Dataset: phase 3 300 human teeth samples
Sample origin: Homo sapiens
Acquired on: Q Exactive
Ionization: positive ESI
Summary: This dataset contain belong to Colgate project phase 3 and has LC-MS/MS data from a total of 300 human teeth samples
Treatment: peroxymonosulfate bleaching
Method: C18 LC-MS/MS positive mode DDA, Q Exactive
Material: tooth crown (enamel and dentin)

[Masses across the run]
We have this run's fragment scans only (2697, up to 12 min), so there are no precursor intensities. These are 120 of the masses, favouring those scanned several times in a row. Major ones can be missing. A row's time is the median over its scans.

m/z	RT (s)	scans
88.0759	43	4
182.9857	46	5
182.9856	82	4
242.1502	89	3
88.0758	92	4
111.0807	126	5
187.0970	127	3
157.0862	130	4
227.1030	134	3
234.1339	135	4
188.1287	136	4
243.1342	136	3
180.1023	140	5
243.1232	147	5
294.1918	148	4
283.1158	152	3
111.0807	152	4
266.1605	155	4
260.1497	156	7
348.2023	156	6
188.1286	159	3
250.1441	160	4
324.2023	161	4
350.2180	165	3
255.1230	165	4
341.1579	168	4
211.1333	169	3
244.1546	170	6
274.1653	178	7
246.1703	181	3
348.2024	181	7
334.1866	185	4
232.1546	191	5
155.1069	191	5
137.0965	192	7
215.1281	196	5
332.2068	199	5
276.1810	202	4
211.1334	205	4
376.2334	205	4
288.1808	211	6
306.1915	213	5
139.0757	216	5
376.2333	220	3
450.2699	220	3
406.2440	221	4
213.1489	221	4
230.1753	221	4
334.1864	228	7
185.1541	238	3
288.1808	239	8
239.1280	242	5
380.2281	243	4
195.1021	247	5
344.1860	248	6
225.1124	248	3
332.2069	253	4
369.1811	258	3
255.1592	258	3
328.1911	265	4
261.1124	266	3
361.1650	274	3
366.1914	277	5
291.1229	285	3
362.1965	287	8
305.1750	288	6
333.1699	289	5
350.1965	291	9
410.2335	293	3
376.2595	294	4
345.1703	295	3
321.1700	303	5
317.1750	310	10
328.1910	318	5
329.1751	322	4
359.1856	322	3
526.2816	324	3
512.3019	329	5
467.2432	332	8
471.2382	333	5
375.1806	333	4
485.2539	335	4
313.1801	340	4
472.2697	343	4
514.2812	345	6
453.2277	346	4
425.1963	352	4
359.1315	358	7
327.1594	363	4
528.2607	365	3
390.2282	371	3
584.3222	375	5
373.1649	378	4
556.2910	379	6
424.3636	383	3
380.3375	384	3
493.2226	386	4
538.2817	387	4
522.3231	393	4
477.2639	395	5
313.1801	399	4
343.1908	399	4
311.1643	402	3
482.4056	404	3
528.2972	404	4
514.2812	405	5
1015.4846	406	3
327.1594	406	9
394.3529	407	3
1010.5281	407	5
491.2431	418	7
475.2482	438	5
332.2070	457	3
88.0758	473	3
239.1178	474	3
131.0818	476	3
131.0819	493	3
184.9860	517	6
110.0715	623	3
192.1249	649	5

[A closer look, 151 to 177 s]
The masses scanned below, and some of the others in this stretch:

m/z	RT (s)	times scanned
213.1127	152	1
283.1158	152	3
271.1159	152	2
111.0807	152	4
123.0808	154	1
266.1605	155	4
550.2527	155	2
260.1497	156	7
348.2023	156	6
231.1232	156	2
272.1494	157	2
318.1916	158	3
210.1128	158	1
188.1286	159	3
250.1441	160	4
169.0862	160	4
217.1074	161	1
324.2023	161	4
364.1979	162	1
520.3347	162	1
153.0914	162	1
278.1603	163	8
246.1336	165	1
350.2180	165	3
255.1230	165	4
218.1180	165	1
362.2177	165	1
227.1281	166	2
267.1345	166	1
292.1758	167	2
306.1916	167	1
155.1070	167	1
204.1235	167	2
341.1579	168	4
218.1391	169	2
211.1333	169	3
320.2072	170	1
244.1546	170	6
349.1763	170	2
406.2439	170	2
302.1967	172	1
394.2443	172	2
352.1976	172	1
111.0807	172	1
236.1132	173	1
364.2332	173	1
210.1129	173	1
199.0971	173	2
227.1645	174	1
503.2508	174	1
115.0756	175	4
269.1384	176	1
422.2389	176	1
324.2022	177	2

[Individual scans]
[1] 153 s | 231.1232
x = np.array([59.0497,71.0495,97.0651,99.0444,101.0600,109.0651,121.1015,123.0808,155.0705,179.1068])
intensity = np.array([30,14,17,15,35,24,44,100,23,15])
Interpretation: Ion C11H19O5+, likely [M+H]+ of C11H18O5; structure open.
Annotated peaks:
59.0497 C3H7O+
71.0495 C4H7O+
97.0651 C6H9O+
99.0444 C5H7O2+
101.0600 C5H9O2+
109.0651 C7H9O+
121.1015 C9H13+
155.0705 C8H11O3+ (C3H8O2 lost)

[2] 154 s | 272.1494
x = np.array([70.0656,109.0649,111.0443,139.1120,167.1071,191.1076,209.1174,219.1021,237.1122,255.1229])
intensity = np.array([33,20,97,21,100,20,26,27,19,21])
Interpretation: Ion formula C13H22NO5+; adduct and structure open.
Annotated peaks:
109.0649 C7H9O+
111.0443 C6H7O2+
139.1120 C9H15O+
167.1071 C10H15O2+
191.1076 C12H15O2+
209.1174 C12H17O3+ (CH5NO2 lost)
219.1021 C13H15O3+ (2 H2O + NH3 lost)
237.1122 C13H17O4+ (H2O + NH3 lost)
255.1229 C13H19O5+ (NH3 lost)

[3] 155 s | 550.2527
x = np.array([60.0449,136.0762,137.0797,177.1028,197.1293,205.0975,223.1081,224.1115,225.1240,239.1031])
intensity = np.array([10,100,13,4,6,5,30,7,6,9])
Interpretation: Ion formula C25H36N5O9+; adduct and structure open.
Annotated peaks:
60.0449 C2H6NO+
136.0762 C8H10NO+
177.1028 C10H13N2O+
197.1293 C10H17N2O2+
205.0975 C11H13N2O2+
223.1081 C11H15N2O3+
225.1240 C11H17N2O3+
239.1031 C11H15N2O4+

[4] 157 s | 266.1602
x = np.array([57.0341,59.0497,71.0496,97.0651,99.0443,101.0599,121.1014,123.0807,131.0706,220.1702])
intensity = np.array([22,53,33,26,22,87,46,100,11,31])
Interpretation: Ion C11H24NO6+, likely [M+NH4]+ of C11H20O6; structure open.
Annotated peaks:
57.0341 C3H5O+
59.0497 C3H7O+
71.0496 C4H7O+
97.0651 C6H9O+
99.0443 C5H7O2+
101.0599 C5H9O2+
121.1014 C9H13+
131.0706 C6H11O3+

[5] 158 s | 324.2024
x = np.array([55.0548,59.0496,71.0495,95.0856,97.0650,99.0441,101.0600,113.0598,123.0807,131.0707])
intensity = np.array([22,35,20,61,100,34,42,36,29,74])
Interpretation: Ion C14H30NO7+, likely [M+NH4]+ of C14H26O7; structure open.
Annotated peaks:
55.0548 C4H7+
59.0496 C3H7O+
71.0495 C4H7O+
95.0856 C7H11+
97.0650 C6H9O+
99.0441 C5H7O2+
101.0600 C5H9O2+
113.0598 C6H9O2+
131.0707 C6H11O3+

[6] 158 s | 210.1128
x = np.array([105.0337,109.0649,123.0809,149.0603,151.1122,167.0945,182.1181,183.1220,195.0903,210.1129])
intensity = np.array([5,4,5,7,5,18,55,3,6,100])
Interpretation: Ion C11H16NO3+, likely [M+H]+ of C11H15NO3; structure open.
Annotated peaks:
105.0337 C7H5O+
109.0649 C7H9O+
149.0603 C9H9O2+ (C2H7NO lost)
151.1122 C10H15O+ (CHNO2 lost)
167.0945 C9H13NO2+•
182.1181 C10H16NO2+ (CO lost)
195.0903 C10H13NO3+•
210.1129 C11H16NO3+ (precursor)

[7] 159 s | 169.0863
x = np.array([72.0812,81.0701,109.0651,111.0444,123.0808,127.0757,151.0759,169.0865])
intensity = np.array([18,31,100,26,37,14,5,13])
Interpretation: Ion formula C9H13O3+; adduct and structure open.
Annotated peaks:
81.0701 C6H9+ (C3H4O3 lost)
109.0651 C7H9O+ (C2H4O2 lost)
111.0444 C6H7O2+ (C3H6O lost)
127.0757 C7H11O2+ (C2H2O lost)
151.0759 C9H11O2+ (H2O lost)
169.0865 C9H13O3+ (precursor)

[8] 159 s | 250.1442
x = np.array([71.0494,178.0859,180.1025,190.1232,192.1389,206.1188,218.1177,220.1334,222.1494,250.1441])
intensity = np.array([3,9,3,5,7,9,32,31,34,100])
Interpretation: Ion formula C14H20NO3+; adduct and structure open.
Annotated peaks:
71.0494 C4H7O+
178.0859 C10H12NO2+ (C4H8O lost)
180.1025 C10H14NO2+ (C4H6O lost)
190.1232 C12H16NO+ (C2H4O2 lost)
192.1389 C12H18NO+ (C2H2O2 lost)
206.1188 C12H16NO2+ (C2H4O lost)
218.1177 C13H16NO2+ (CH4O lost)
220.1334 C13H18NO2+ (CH2O lost)
222.1494 C13H20NO2+ (CO lost)
250.1441 C14H20NO3+ (precursor)

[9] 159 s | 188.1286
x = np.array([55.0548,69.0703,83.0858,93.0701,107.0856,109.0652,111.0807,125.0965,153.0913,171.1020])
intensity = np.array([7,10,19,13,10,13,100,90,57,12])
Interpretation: Ion formula C9H18NO3+; adduct and structure open. Class: Lactones.
Annotated peaks:
55.0548 C4H7+
69.0703 C5H9+
83.0858 C6H11+
93.0701 C7H9+
107.0856 C8H11+
109.0652 C7H9O+
111.0807 C7H11O+ (C2H7NO2 lost)
125.0965 C8H13O+ (CH5NO2 lost)
153.0913 C9H13O2+ (H2O + NH3 lost)
171.1020 C9H15O3+ (NH3 lost)

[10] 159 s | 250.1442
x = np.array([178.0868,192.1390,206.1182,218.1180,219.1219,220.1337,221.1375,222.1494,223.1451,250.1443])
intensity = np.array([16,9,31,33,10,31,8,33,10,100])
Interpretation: Ion formula C14H20NO3+; adduct and structure open.
Annotated peaks:
178.0868 C10H12NO2+ (C4H8O lost)
192.1390 C12H18NO+ (C2H2O2 lost)
206.1182 C12H16NO2+ (C2H4O lost)
218.1180 C13H16NO2+ (CH4O lost)
220.1337 C13H18NO2+ (CH2O lost)
222.1494 C13H20NO2+ (CO lost)
250.1443 C14H20NO3+ (precursor)

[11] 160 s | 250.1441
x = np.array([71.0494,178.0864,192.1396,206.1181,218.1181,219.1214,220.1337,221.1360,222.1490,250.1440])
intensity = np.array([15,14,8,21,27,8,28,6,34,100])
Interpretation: Ion formula C14H20NO3+; adduct and structure open.
Annotated peaks:
71.0494 C4H7O+
178.0864 C10H12NO2+ (C4H8O lost)
192.1396 C12H18NO+ (C2H2O2 lost)
206.1181 C12H16NO2+ (C2H4O lost)
218.1181 C13H16NO2+ (CH4O lost)
220.1337 C13H18NO2+ (CH2O lost)
222.1490 C13H20NO2+ (CO lost)
250.1440 C14H20NO3+ (precursor)

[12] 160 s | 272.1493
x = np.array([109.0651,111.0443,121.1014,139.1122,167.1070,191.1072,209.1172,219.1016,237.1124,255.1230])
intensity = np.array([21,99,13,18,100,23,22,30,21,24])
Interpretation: Ion C13H22NO5+, likely [M+NH4]+ of C13H18O5; structure open.
Annotated peaks:
109.0651 C7H9O+
111.0443 C6H7O2+
121.1014 C9H13+
139.1122 C9H15O+
167.1070 C10H15O2+
191.1072 C12H15O2+
209.1172 C12H17O3+ (CH5NO2 lost)
219.1016 C13H15O3+ (2 H2O + NH3 lost)
237.1124 C13H17O4+ (H2O + NH3 lost)
255.1230 C13H19O5+ (NH3 lost)

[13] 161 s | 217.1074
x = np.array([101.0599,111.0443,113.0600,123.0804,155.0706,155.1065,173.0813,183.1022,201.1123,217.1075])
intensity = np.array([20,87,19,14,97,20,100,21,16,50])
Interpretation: Ion formula C10H17O5+; adduct and structure open.
Annotated peaks:
101.0599 C5H9O2+
111.0443 C6H7O2+
113.0600 C6H9O2+
155.0706 C8H11O3+ (C2H6O2 lost)
155.1065 C9H15O2+ (CH2O3 lost)
173.0813 C8H13O4+ (C2H4O lost)
217.1075 C10H17O5+ (precursor)

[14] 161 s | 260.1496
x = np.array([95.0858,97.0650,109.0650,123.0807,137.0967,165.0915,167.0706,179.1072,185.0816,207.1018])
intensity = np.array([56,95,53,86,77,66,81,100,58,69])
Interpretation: Ion C12H22NO5+, likely [M+NH4]+ of C12H18O5; structure open.
Annotated peaks:
95.0858 C7H11+
97.0650 C6H9O+
109.0650 C7H9O+
137.0967 C9H13O+
165.0915 C10H13O2+
167.0706 C9H11O3+
179.1072 C11H15O2+
185.0816 C9H13O4+ (C3H9NO lost)
207.1018 C12H15O3+ (2 H2O + NH3 lost)

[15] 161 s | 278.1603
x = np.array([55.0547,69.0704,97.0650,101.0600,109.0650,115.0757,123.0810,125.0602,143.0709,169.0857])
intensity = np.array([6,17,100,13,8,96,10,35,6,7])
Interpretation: Ion C12H24NO6+, likely [M+NH4]+ of C12H20O6; structure open.
Annotated peaks:
55.0547 C4H7+
69.0704 C5H9+
97.0650 C6H9O+
101.0600 C5H9O2+
109.0650 C7H9O+
115.0757 C6H11O2+
125.0602 C7H9O2+
143.0709 C7H11O3+
169.0857 C9H13O3+

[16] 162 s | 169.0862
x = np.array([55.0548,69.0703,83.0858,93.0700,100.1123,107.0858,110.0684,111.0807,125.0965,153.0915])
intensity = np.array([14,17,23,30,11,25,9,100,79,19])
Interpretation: Ion formula C9H13O3+; adduct and structure open.
Annotated peaks:
55.0548 C4H7+
69.0703 C5H9+
83.0858 C6H11+ (C3H2O3 lost)
93.0700 C7H9+ (C2H4O3 lost)
107.0858 C8H11+ (CH2O3 lost)
111.0807 C7H11O+ (C2H2O2 lost)
125.0965 C8H13O+ (CO2 lost)

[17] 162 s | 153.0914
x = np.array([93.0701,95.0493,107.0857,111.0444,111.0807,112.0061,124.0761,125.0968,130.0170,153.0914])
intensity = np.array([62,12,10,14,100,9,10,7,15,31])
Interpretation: Ion formula C9H13O2+; adduct and structure open.
Annotated peaks:
93.0701 C7H9+ (C2H4O2 lost)
95.0493 C6H7O+ (C3H6O lost)
107.0857 C8H11+ (CH2O2 lost)
111.0444 C6H7O2+ (C3H6 lost)
111.0807 C7H11O+ (C2H2O lost)
125.0968 C8H13O+ (CO lost)
153.0914 C9H13O2+ (precursor)

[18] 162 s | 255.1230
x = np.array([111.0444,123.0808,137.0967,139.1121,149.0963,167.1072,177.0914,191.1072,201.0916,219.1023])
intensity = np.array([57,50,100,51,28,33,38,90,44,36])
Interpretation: Ion formula C13H19O5+; adduct and structure open.
Annotated peaks:
111.0444 C6H7O2+
137.0967 C9H13O+
139.1121 C9H15O+
149.0963 C10H13O+
167.1072 C10H15O2+ (C3H4O3 lost)
177.0914 C11H13O2+ (C2H6O3 lost)
191.1072 C12H15O2+ (CH2O2 + H2O lost)
201.0916 C13H13O2+ (3 H2O lost)
219.1023 C13H15O3+ (2 H2O lost)

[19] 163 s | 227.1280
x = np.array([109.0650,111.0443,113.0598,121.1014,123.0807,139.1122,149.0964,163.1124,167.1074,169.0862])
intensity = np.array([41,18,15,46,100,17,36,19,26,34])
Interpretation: Ion formula C12H19O4+; adduct and structure open.
Annotated peaks:
109.0650 C7H9O+
111.0443 C6H7O2+
113.0598 C6H9O2+
121.1014 C9H13+
139.1122 C9H15O+ (C3H4O3 lost)
149.0964 C10H13O+ (C2H6O3 lost)
163.1124 C11H15O+ (CH2O2 + H2O lost)
167.1074 C10H15O2+ (C2H4O2 lost)
169.0862 C9H13O3+ (C3H6O lost)

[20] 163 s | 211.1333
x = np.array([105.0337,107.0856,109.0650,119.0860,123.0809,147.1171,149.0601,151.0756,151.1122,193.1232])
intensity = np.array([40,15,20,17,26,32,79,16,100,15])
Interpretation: Ion formula C12H19O3+; adduct and structure open.
Annotated peaks:
105.0337 C7H5O+
107.0856 C8H11+
109.0650 C7H9O+
119.0860 C9H11+ (C3H8O3 lost)
147.1171 C11H15+ (CH2O2 + H2O lost)
149.0601 C9H9O2+
151.0756 C9H11O2+ (C3H8O lost)
151.1122 C10H15O+ (C2H4O2 lost)
193.1232 C12H17O2+ (H2O lost)

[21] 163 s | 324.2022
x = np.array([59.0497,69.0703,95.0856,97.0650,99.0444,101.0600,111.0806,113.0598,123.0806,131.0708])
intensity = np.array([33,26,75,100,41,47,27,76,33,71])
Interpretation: Ion C14H30NO7+, likely [M+NH4]+ of C14H26O7; structure open.
Annotated peaks:
59.0497 C3H7O+
69.0703 C5H9+
95.0856 C7H11+
97.0650 C6H9O+
99.0444 C5H7O2+
101.0600 C5H9O2+
111.0806 C7H11O+
113.0598 C6H9O2+
131.0708 C6H11O3+

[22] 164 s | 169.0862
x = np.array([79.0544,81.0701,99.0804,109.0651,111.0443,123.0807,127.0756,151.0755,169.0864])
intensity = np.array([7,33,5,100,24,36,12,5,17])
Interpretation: Ion formula C9H13O3+; adduct and structure open.
Annotated peaks:
79.0544 C6H7+ (C3H6O3 lost)
81.0701 C6H9+ (C3H4O3 lost)
99.0804 C6H11O+ (C3H2O2 lost)
109.0651 C7H9O+ (C2H4O2 lost)
111.0443 C6H7O2+ (C3H6O lost)
127.0756 C7H11O2+ (C2H2O lost)
151.0755 C9H11O2+ (H2O lost)
169.0864 C9H13O3+ (precursor)

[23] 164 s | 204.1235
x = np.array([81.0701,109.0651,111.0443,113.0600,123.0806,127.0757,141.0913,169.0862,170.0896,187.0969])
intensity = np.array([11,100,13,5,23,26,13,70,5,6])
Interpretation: Ion formula C9H18NO4+; adduct and structure open.
Annotated peaks:
81.0701 C6H9+
109.0651 C7H9O+
111.0443 C6H7O2+
113.0600 C6H9O2+ (C3H9NO2 lost)
127.0757 C7H11O2+ (C2H7NO2 lost)
141.0913 C8H13O2+ (CH5NO2 lost)
169.0862 C9H13O3+ (H2O + NH3 lost)
187.0969 C9H15O4+ (NH3 lost)

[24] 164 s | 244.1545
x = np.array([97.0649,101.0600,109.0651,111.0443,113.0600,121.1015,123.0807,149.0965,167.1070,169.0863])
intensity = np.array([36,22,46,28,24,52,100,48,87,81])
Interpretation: Ion formula C12H22NO4+; adduct and structure open.
Annotated peaks:
97.0649 C6H9O+
101.0600 C5H9O2+
109.0651 C7H9O+
111.0443 C6H7O2+
113.0600 C6H9O2+
121.1015 C9H13+
149.0965 C10H13O+
167.1070 C10H15O2+ (C2H7NO2 lost)
169.0863 C9H13O3+ (C3H9NO lost)

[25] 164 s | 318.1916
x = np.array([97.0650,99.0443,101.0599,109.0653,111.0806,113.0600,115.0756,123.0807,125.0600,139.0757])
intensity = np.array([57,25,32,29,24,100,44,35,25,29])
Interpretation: Ion C15H28NO6+, likely [M+NH4]+ of C15H24O6; structure open.
Annotated peaks:
97.0650 C6H9O+
99.0443 C5H7O2+
101.0599 C5H9O2+
109.0653 C7H9O+
111.0806 C7H11O+
113.0600 C6H9O2+
115.0756 C6H11O2+
125.0600 C7H9O2+
139.0757 C8H11O2+

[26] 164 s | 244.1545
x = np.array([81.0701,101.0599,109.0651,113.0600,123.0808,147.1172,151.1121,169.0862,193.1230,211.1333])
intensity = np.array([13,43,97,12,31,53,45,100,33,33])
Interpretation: Ion C12H22NO4+, likely [M+NH4]+ of C12H18O4; structure open.
Annotated peaks:
81.0701 C6H9+
101.0599 C5H9O2+
109.0651 C7H9O+
113.0600 C6H9O2+
147.1172 C11H15+
151.1121 C10H15O+ (C2H7NO3 lost)
169.0862 C9H13O3+ (C3H9NO lost)

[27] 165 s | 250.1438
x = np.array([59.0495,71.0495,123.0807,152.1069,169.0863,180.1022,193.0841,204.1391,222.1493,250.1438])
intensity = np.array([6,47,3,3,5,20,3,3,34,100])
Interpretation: Ion formula C14H20NO3+; adduct and structure open.
Annotated peaks:
59.0495 C3H7O+
71.0495 C4H7O+
152.1069 C9H14NO+ (C5H6O2 lost)
169.0863 C9H13O3+ (C5H7N lost)
180.1022 C10H14NO2+ (C4H6O lost)
204.1391 C13H18NO+ (CH2O2 lost)
222.1493 C13H20NO2+ (CO lost)
250.1438 C14H20NO3+ (precursor)

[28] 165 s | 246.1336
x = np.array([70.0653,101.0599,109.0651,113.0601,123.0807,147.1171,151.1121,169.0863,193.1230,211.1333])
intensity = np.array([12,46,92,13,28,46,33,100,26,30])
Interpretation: Ion C11H20NO5+, likely [M+NH4]+ of C11H16O5; structure open.
Annotated peaks:
101.0599 C5H9O2+
109.0651 C7H9O+
113.0601 C6H9O2+
151.1121 C10H15O+ (CH5NO4 lost)
169.0863 C9H13O3+ (C2H7NO2 lost)

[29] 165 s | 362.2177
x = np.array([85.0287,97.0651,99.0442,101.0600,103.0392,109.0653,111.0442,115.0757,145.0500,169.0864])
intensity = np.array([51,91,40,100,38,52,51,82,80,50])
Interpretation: Ion C17H32NO7+, likely [M+NH4]+ of C17H28O7; structure open.
Annotated peaks:
85.0287 C4H5O2+
97.0651 C6H9O+
99.0442 C5H7O2+
101.0600 C5H9O2+
103.0392 C4H7O3+
109.0653 C7H9O+
111.0442 C6H7O2+
115.0757 C6H11O2+
145.0500 C6H9O4+
169.0864 C9H13O3+
Candidates for C17H28O7 [M+NH4]+, with the chance of each:
C=CCOCCOCC1OC2OC(C)(C)OC2C2OC(C)(C)OC12, p=0.05
C=CCOCCOC1C(C2COC(C)(C)O2)OC2OC(C)(C)OC21, p=0.05
C=CC(O)COC1(C)C(C2COC(C)(C)O2)OC2OC(C)(C)OC21, p=0.03
CC1(C)OCC(C2OC(C)(C)OC2C2CC(C=O)OC(C)(C)O2)O1, p=0.03
something else, p=0.84

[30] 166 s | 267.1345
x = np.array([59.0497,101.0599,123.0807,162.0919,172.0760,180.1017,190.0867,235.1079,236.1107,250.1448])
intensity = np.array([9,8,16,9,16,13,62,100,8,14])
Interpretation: Ion formula C13H19N2O4+; adduct and structure open.
Annotated peaks:
59.0497 C3H7O+
101.0599 C5H9O2+
162.0919 C10H12NO+
172.0760 C11H10NO+
180.1017 C10H14NO2+ (C3H5NO2 lost)
190.0867 C11H12NO2+ (C2H7NO2 lost)
235.1079 C12H15N2O3+ (CH4O lost)

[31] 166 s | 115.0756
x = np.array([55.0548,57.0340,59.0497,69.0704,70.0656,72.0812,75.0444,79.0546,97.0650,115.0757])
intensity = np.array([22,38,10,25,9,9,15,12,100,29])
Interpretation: Ion formula C6H11O2+; adduct and structure open.
Annotated peaks:
55.0548 C4H7+ (C2H4O2 lost)
57.0340 C3H5O+ (C3H6O lost)
59.0497 C3H7O+ (C3H4O lost)
69.0704 C5H9+ (CH2O2 lost)
75.0444 C3H7O2+ (C3H4 lost)
79.0546 C6H7+ (2 H2O lost)
97.0650 C6H9O+ (H2O lost)
115.0757 C6H11O2+ (precursor)

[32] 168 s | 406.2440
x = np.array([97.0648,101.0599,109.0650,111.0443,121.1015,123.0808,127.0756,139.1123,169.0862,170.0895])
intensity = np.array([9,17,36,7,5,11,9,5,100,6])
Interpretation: Ion C19H36NO8+, likely [M+NH4]+ of C19H32O8; structure open.
Annotated peaks:
97.0648 C6H9O+
101.0599 C5H9O2+
109.0650 C7H9O+
111.0443 C6H7O2+
121.1015 C9H13+
127.0756 C7H11O2+
139.1123 C9H15O+
169.0862 C9H13O3+

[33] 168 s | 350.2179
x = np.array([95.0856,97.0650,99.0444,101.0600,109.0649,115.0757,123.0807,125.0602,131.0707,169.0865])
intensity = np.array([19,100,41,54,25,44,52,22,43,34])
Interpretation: Ion C16H32NO7+, likely [M+NH4]+ of C16H28O7; structure open.
Annotated peaks:
95.0856 C7H11+
97.0650 C6H9O+
99.0444 C5H7O2+
101.0600 C5H9O2+
109.0649 C7H9O+
115.0757 C6H11O2+
125.0602 C7H9O2+
131.0707 C6H11O3+
169.0865 C9H13O3+

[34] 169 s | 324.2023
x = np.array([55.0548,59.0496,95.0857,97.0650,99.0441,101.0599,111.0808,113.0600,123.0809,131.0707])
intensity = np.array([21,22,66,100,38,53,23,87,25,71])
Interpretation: Ion C14H30NO7+, likely [M+NH4]+ of C14H26O7; structure open.
Annotated peaks:
55.0548 C4H7+
59.0496 C3H7O+
95.0857 C7H11+
97.0650 C6H9O+
99.0441 C5H7O2+
101.0599 C5H9O2+
111.0808 C7H11O+
113.0600 C6H9O2+
131.0707 C6H11O3+

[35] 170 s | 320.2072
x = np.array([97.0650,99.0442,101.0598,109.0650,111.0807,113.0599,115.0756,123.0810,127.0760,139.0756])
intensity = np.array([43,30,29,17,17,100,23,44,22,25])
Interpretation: Ion C15H30NO6+, likely [M+NH4]+ of C15H26O6; structure open.
Annotated peaks:
97.0650 C6H9O+
99.0442 C5H7O2+
101.0598 C5H9O2+
109.0650 C7H9O+
111.0807 C7H11O+
113.0599 C6H9O2+
115.0756 C6H11O2+
127.0760 C7H11O2+
139.0756 C8H11O2+
Candidates for C15H26O6 [M+NH4]+, with the chance of each:
CC1(C)OCC(C2OC(C)(C)OC2C2COC(C)(C)O2)O1, p=0.11
something else, p=0.89

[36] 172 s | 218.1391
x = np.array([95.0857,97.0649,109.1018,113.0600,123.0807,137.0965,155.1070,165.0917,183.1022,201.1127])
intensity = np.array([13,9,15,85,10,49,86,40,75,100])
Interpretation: Ion formula C10H20NO4+; adduct and structure open.
Annotated peaks:
95.0857 C7H11+
97.0649 C6H9O+
109.1018 C8H13+
113.0600 C6H9O2+
137.0965 C9H13O+
155.1070 C9H15O2+ (CH5NO2 lost)
165.0917 C10H13O2+ (2 H2O + NH3 lost)
183.1022 C10H15O3+ (H2O + NH3 lost)
201.1127 C10H17O4+ (NH3 lost)

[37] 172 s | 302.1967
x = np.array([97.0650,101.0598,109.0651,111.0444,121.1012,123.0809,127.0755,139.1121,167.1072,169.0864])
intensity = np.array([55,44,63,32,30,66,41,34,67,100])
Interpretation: Ion C15H28NO5+, likely [M+NH4]+ of C15H24O5; structure open.
Annotated peaks:
97.0650 C6H9O+
101.0598 C5H9O2+
109.0651 C7H9O+
111.0444 C6H7O2+
121.1012 C9H13+
127.0755 C7H11O2+
139.1121 C9H15O+
167.1072 C10H15O2+
169.0864 C9H13O3+

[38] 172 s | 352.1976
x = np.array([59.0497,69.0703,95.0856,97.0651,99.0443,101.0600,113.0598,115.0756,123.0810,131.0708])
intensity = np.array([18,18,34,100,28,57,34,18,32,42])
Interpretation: Ion C15H30NO8+, likely [M+NH4]+ of C15H26O8; structure open.
Annotated peaks:
59.0497 C3H7O+
69.0703 C5H9+
95.0856 C7H11+
97.0651 C6H9O+
99.0443 C5H7O2+
101.0600 C5H9O2+
113.0598 C6H9O2+
115.0756 C6H11O2+
131.0708 C6H11O3+

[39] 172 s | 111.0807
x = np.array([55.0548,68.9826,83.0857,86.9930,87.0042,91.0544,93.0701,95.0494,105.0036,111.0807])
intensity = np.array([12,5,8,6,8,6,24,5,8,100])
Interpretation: Ion formula C7H11O+; adduct and structure open.
Annotated peaks:
55.0548 C4H7+ (C3H4O lost)
83.0857 C6H11+ (CO lost)
93.0701 C7H9+ (H2O lost)
95.0494 C6H7O+ (CH4 lost)
111.0807 C7H11O+ (precursor)

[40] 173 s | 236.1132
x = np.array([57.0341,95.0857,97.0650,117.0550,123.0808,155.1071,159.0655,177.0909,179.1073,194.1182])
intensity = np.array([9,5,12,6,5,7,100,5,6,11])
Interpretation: Ion formula C9H18NO6+; adduct and structure open.
Annotated peaks:
57.0341 C3H5O+
95.0857 C7H11+
97.0650 C6H9O+
117.0550 C5H9O3+
159.0655 C7H11O4+ (C2H7NO2 lost)
Candidates for C9H14O6 [M+NH4]+, with the chance of each:
triacetin, CC(=O)OCC(COC(C)=O)OC(C)=O, p=0.44
something else, p=0.56

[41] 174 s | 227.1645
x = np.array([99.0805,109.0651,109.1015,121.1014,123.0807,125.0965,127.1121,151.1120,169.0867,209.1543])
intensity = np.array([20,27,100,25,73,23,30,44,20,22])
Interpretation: Ion C13H23O3+, likely [M+H]+ of C13H22O3; structure open.
Annotated peaks:
99.0805 C6H11O+
109.0651 C7H9O+
109.1015 C8H13+
121.1014 C9H13+
125.0965 C8H13O+
127.1121 C8H15O+
151.1120 C10H15O+ (C3H8O2 lost)
169.0867 C9H13O3+ (C4H10 lost)
209.1543 C13H21O2+ (H2O lost)
Candidates for C13H22O3 [M+H]+, with the chance of each:
6,6-dimethyl-2,5,10-undecanetrione, CC(=O)CCCC(C)(C)C(=O)CCC(C)=O, p=0.19
something else, p=0.81

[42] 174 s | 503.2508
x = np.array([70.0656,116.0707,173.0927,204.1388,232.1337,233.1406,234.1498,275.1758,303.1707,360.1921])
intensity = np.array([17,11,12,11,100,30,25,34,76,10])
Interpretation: Small ions: 173.0927 C7H13N2O3+, 116.0707 C5H10NO2+, 70.0656 C4H8N+. Possible markers: 70.0656 (proline immonium). No formula scored well. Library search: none.

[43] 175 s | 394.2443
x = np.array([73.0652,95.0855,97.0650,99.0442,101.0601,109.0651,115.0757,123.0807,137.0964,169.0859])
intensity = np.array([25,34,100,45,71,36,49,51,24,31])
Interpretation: Ion C18H36NO8+, likely [M+NH4]+ of C18H32O8; structure open.
Annotated peaks:
73.0652 C4H9O+
95.0855 C7H11+
97.0650 C6H9O+
99.0442 C5H7O2+
101.0601 C5H9O2+
109.0651 C7H9O+
115.0757 C6H11O2+
137.0964 C9H13O+
169.0859 C9H13O3+

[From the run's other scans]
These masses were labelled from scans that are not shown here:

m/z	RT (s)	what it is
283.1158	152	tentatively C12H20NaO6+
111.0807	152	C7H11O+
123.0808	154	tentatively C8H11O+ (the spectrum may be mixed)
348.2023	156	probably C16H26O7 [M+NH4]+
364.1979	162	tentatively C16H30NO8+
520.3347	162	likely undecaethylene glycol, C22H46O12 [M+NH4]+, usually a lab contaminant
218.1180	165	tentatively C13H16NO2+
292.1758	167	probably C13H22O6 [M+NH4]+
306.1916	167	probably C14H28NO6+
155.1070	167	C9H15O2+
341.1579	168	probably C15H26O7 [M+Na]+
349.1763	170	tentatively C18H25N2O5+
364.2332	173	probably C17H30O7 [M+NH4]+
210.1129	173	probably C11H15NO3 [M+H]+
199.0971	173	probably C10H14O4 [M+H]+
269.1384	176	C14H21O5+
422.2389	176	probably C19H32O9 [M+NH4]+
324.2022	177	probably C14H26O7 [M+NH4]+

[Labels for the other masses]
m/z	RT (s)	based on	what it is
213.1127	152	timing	probably [M+H-H2O]+ of the molecule that gives 231.1232 (C11H18O5)
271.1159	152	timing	probably [M+Na]+ of the molecule that gives 266.1605 (C11H20O6)
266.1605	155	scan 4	probably C11H20O6 [M+NH4]+
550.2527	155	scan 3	C25H36N5O9+
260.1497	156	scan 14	probably C12H18O5 [M+NH4]+
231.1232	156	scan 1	probably C11H18O5 [M+H]+
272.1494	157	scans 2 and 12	probably C13H18O5 [M+NH4]+
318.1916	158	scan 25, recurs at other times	probably C15H24O6 [M+NH4]+ (perhaps background, or a peak's tail)
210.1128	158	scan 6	probably C11H15NO3 [M+H]+
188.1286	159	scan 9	C9H18NO3+
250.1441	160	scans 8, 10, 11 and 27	C14H20NO3+
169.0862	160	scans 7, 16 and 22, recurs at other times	C9H13O3+ (perhaps background, or a peak's tail)
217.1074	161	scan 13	C10H17O5+
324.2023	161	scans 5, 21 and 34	probably C14H26O7 [M+NH4]+
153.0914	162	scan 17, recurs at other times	C9H13O2+ (perhaps background, or a peak's tail)
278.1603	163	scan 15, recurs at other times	probably C12H20O6 [M+NH4]+ (perhaps background, or a peak's tail)
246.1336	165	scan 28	probably C11H16O5 [M+NH4]+
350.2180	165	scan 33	probably C16H28O7 [M+NH4]+
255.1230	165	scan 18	C13H19O5+
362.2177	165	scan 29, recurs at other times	probably C17H28O7 [M+NH4]+ (perhaps background, or a peak's tail)
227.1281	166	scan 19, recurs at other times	C12H19O4+ (perhaps background, or a peak's tail)
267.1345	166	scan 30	C13H19N2O4+
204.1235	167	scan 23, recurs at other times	C9H18NO4+ (perhaps background, or a peak's tail)
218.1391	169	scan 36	C10H20NO4+
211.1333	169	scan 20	C12H19O3+
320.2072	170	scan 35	probably C15H26O6 [M+NH4]+
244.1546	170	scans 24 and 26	probably C12H18O4 [M+NH4]+
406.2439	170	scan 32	probably C19H32O8 [M+NH4]+
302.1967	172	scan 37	probably C15H24O5 [M+NH4]+
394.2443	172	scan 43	probably C18H32O8 [M+NH4]+
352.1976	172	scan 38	probably C15H26O8 [M+NH4]+
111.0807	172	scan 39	C7H11O+
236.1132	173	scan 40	C9H18NO6+
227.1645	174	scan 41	probably C13H22O3 [M+H]+
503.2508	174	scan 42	unassigned
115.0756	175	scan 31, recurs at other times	C6H11O2+ (perhaps background, or a peak's tail)

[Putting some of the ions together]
- At 155 s, 2 masses probably come from one molecule, C11H20O6: 266.1605 [M+NH4]+ and 271.1159 [M+Na]+.
- At 156 s, 2 masses probably come from one molecule, C11H18O5: 231.1232 [M+H]+ and 213.1127 [M+H-H2O]+.